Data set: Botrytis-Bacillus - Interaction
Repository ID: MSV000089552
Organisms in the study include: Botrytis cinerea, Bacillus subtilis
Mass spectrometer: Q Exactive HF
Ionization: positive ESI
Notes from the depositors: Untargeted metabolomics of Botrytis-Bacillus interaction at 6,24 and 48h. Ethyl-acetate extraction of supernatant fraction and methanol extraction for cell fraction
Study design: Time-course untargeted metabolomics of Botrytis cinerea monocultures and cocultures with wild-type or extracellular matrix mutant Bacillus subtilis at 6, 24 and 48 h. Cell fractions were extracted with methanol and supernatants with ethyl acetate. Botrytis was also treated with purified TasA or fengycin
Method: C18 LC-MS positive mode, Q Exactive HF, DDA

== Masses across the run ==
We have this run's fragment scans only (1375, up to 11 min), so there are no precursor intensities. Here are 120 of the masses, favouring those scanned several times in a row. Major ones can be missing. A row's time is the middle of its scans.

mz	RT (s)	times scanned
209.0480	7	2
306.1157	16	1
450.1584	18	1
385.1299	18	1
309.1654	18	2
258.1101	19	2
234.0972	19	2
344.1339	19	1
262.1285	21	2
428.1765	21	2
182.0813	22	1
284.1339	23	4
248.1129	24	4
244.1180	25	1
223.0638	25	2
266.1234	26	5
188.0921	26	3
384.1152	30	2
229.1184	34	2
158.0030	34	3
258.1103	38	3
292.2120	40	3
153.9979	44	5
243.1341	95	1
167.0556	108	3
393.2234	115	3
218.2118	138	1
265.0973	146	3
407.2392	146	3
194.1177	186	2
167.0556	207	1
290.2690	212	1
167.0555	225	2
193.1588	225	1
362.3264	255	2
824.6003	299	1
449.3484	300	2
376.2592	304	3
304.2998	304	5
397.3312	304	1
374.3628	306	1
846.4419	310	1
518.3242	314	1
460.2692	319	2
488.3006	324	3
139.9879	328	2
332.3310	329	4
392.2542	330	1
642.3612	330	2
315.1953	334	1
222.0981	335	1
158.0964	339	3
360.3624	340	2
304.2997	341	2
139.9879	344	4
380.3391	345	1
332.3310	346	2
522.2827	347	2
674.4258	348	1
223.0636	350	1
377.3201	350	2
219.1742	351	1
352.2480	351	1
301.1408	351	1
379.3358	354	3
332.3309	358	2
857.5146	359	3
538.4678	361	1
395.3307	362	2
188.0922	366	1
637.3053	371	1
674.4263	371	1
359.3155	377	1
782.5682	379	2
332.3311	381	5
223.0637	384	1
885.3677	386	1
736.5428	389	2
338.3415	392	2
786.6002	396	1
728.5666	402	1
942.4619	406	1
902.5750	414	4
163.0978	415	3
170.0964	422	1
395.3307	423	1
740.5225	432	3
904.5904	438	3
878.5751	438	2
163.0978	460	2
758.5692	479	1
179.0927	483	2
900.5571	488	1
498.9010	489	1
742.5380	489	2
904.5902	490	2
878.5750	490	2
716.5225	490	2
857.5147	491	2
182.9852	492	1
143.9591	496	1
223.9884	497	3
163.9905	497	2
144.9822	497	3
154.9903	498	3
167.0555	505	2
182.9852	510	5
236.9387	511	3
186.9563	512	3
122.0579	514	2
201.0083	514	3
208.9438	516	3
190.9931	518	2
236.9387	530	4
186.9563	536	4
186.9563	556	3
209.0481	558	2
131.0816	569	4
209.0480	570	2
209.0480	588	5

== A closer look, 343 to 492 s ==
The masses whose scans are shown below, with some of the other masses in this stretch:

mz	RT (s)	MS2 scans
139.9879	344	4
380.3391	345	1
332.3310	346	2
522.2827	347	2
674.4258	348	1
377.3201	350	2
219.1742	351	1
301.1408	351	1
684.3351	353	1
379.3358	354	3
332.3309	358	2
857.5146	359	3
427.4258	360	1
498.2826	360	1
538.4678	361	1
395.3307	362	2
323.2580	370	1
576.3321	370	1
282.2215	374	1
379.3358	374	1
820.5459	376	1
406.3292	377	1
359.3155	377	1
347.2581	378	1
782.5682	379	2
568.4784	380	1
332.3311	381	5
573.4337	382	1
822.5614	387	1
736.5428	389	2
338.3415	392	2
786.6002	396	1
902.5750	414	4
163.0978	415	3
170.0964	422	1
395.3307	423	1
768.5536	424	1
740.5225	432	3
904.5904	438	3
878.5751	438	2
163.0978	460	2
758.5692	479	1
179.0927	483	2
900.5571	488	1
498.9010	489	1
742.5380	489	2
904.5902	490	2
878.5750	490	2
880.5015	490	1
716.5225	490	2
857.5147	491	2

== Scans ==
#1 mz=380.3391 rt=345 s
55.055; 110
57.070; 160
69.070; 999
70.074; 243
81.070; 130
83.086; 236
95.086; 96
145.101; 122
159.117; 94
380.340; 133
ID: The ion is C28H43+. Confidence 0.97. Class: Steroids and steroid derivatives. What was isolated is the M+1 isotope of that ion.

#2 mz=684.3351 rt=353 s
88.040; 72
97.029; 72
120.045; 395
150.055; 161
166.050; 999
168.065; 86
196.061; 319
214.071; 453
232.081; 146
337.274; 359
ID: Ranked ion formulas (unconfirmed): C35H51NNaO11+, score 0.14. Small ions: 150.055 C8H8NO2+, 97.029 C5H5O2+, 88.040 C3H6NO2+.

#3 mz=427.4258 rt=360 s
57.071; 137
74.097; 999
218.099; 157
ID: Ranked ion formulas (unconfirmed): C26H55N2O2+, score 0.58. Top candidate: [M+H]+ of C26H54N2O2. Small ions: 74.097 C4H12N+, 57.071 C4H9+.

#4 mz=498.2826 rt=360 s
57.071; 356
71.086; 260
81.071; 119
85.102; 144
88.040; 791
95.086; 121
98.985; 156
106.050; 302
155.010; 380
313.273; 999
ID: Tentatively the lipid LPS 16:0 (C22H44NO9P, [M+H]+). Confidence 0.61.

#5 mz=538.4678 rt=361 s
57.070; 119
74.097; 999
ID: Small ions: 74.097 C4H12N+, 57.070 C4H9+.

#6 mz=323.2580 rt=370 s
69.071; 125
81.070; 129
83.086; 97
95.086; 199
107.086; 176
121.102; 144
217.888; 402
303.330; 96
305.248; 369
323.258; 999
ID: C20H35O3+; most likely C20H34O3 as [M+H]+. No structure assigned. Confidence 0.82. Class: Hydroxy acids and derivatives.
Structure candidates for C20H34O3 [M+H]+, most likely first: 0.19 CCCc1oc(CCCCCCCCCCC(=O)O)c(C)c1C; 0.10 CCCCCc1oc(CCCCCCCCC(=O)O)c(C)c1C; 0.71 none of these

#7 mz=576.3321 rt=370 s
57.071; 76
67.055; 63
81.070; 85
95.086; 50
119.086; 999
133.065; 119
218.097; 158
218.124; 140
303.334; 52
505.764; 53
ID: Ranked ion formulas (unconfirmed): C35H46NO6+, score 0.50. Small ions: 119.086 C9H11+, 95.086 C7H11+, 81.070 C6H9+, 67.055 C5H7+.

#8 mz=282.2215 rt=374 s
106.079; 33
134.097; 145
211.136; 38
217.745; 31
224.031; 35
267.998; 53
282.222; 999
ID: C20H28N+; most likely C20H27N as [M+H]+. No structure assigned. Confidence 0.85.

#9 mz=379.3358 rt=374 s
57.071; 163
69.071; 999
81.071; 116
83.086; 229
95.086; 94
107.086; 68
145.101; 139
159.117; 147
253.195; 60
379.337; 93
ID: The ion is C28H43+. Confidence 1.00. Class: Steroids and steroid derivatives.
Structure candidates, most likely first: 0.26 Ergosterol, CC(C)C(C)C=CC(C)C1CCC2C3=CC=C4CC(O)CCC4(C)C3CCC21C as [M+H-H2O]+; 0.08 CC(C)C(C)C=CC(C)C1CCC2C3C(O)C=C4CC(O)CCC4(C)C3CCC12C as [M+H-2H2O]+; 0.04 CC1=C(C=CC2=CCCC3(C)C2CCC3C(C)C=CC(C)C(C)C)CC(O)CC1 as [M+H-H2O]+; 0.03 ergosta-7,22-diene-3beta,6beta-diol, CC(C)C(C)C=CC(C)C1CCC2C3=CC(O)C4CC(O)CCC4(C)C3CCC21C as [M+H-2H2O]+; 0.59 none of these

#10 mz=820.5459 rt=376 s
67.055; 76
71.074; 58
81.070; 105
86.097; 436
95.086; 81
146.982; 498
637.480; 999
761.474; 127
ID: C44H80NNaO9P+; most likely C44H80NO9P as [M+Na]+. No structure assigned. Confidence 0.73.

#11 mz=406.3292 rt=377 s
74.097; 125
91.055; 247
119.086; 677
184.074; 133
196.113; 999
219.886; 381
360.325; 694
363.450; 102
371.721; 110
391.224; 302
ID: Tentative composition C23H45NNaO3+.

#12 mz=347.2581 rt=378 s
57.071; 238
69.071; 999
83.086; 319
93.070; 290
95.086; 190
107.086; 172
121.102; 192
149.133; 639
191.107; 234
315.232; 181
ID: Tentatively Volemolide, COC12CCC3(C)C(CCC3C(C)C=CC(C)C(C)C)C1=CC(=O)O2 or a related isomer (C22H34O3, [M+H]+). Confidence 0.50.
Structure candidates for C22H34O3 [M+H]+, most likely first: 0.43 Volemolide, COC12CCC3(C)C(CCC3C(C)C=CC(C)C(C)C)C1=CC(=O)O2; 0.06 COC(=O)C1=CC(=O)CCC2(C)C1CCC2C(C)C=CC(C)C(C)C; 0.04 Demethylincisterol A5, CC(=CC(C)C1CCC2C3=CC(=O)OC3(O)CCC21C)C(C)C(C)C; 0.47 none of these

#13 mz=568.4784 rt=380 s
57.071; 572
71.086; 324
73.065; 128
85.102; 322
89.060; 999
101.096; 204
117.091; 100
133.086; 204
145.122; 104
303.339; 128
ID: Tentatively CCCCCCCCCCCCOCCOCCOCCOCCOCCOCCOCCOCCCC or a related isomer (C30H62O8, [M+NH4]+). Confidence 0.59. Class: Organooxygen compounds.

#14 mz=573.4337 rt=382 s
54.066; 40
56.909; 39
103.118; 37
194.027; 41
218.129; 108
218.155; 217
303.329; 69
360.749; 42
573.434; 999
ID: Appears at about the same time as scan 13, and together they fit one molecule, C30H62O8, as [M+NH4]+ there and [M+Na]+ here. The ion is then C30H62NaO8+.

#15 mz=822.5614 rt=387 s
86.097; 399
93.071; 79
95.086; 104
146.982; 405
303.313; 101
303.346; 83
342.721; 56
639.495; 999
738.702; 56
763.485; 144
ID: Likely the lipid PC 36:3;O (C44H82NO9P, [M+Na]+). Confidence 0.76.

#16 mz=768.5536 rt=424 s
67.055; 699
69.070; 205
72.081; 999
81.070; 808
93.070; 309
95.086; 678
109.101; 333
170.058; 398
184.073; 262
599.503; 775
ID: Tentatively CCCCCC=CCC=CCCCCCCCC(=O)OCC(COP(=O)(O)OCCN(C)C)OC(=O)CCCCCCCC=CCC=CCCCCC or a related isomer (C43H78NO8P, [M+H]+). Confidence 0.63. Class: Glycerophospholipids.

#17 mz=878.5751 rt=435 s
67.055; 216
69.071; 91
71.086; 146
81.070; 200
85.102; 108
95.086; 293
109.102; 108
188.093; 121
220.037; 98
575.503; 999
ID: Tentatively CCCCCC=CCC=CCCCCCCCC(=O)OC(COC(=O)CCCCCCCCCCCCCCC)COP(=O)(O)OCCNCC1(O)OCC(O)C(O)C1O or a related isomer (C45H84NO13P, [M+H]+). Confidence 0.52. Class: Glycerophospholipids.
Structure candidates for C45H84NO13P [M+H]+, most likely first: 0.36 CCCCCC=CCC=CCCCCCCCC(=O)OC(COC(=O)CCCCCCCCCCCCCCC)COP(=O)(O)OCCNCC1(O)OCC(O)C(O)C1O; 0.64 none of these

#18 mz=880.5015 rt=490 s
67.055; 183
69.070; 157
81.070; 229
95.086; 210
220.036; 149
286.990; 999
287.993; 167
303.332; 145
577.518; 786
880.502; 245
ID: Small ions: 95.086 C7H11+, 81.070 C6H9+, 69.070 C5H9+, 67.055 C5H7+.

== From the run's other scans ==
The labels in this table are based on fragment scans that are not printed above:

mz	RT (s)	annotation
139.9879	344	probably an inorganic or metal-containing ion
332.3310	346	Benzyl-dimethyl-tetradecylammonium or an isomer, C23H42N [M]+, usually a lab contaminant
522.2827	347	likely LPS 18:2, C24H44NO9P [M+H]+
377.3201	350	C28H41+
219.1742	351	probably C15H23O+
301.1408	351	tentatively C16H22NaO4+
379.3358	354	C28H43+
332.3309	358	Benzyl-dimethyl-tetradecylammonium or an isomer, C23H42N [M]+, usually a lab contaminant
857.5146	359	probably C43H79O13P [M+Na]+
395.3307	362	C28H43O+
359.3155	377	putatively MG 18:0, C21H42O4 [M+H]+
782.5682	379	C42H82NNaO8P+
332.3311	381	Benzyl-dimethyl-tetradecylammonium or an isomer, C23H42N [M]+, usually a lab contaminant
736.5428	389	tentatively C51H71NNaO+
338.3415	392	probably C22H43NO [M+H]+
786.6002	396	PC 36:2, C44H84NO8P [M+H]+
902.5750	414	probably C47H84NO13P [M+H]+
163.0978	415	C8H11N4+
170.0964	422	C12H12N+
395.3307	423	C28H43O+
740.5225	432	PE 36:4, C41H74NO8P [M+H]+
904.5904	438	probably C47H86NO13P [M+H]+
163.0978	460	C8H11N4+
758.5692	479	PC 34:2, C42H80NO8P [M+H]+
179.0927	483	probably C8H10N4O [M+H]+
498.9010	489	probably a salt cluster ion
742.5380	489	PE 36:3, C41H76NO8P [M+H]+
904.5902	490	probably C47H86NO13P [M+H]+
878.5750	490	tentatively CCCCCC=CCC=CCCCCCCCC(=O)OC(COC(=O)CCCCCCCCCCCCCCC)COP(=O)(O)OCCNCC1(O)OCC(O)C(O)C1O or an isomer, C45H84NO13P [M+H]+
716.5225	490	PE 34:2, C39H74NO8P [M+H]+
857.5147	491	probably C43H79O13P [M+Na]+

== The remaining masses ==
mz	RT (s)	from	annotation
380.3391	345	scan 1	perhaps an isotope peak of C28H43+
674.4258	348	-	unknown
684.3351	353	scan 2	unknown
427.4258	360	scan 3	unknown
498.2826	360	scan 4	tentatively LPS 16:0, C22H44NO9P [M+H]+
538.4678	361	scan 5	unknown
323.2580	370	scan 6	probably C20H34O3 [M+H]+
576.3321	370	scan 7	unknown
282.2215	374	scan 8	probably C20H27N [M+H]+
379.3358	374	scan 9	C28H43+
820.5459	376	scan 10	probably C44H80NO9P [M+Na]+
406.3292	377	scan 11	tentatively C23H45NNaO3+
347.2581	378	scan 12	tentatively Volemolide or an isomer, C22H34O3 [M+H]+
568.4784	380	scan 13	tentatively CCCCCCCCCCCCOCCOCCOCCOCCOCCOCCOCCOCCCC or an isomer, C30H62O8 [M+NH4]+, usually a lab contaminant
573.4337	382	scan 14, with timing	probably [M+Na]+ of the molecule that gives 568.4784 (tentatively CCCCCCCCCCCCOCCOCCOCCOCCOCCOCCOCCOCCCC or an isomer), usually a lab contaminant
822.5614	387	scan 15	likely PC 36:3;O, C44H82NO9P [M+Na]+
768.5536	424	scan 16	tentatively CCCCCC=CCC=CCCCCCCCC(=O)OCC(COP(=O)(O)OCCN(C)C)OC(=O)CCCCCCCC=CCC=CCCCCC or an isomer, C43H78NO8P [M+H]+
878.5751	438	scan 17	tentatively CCCCCC=CCC=CCCCCCCCC(=O)OC(COC(=O)CCCCCCCCCCCCCCC)COP(=O)(O)OCCNCC1(O)OCC(O)C(O)C1O or an isomer, C45H84NO13P [M+H]+
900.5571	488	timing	probably [M+Na]+ of the molecule that gives 878.5750 (C45H84NO13P)
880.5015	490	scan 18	unknown

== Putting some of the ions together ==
- At 380 s, 2 masses probably come from one molecule, tentatively CCCCCCCCCCCCOCCOCCOCCOCCOCCOCCOCCOCCCC or an isomer (C30H62O8), usually a lab contaminant: 568.4784 [M+NH4]+ and 573.4337 [M+Na]+.
- At 490 s, 2 masses probably come from one molecule, tentatively CCCCCC=CCC=CCCCCCCCC(=O)OC(COC(=O)CCCCCCCCCCCCCCC)COP(=O)(O)OCCNCC1(O)OCC(O)C(O)C1O or an isomer (C45H84NO13P): 878.5750 [M+H]+ and 900.5571 [M+Na]+.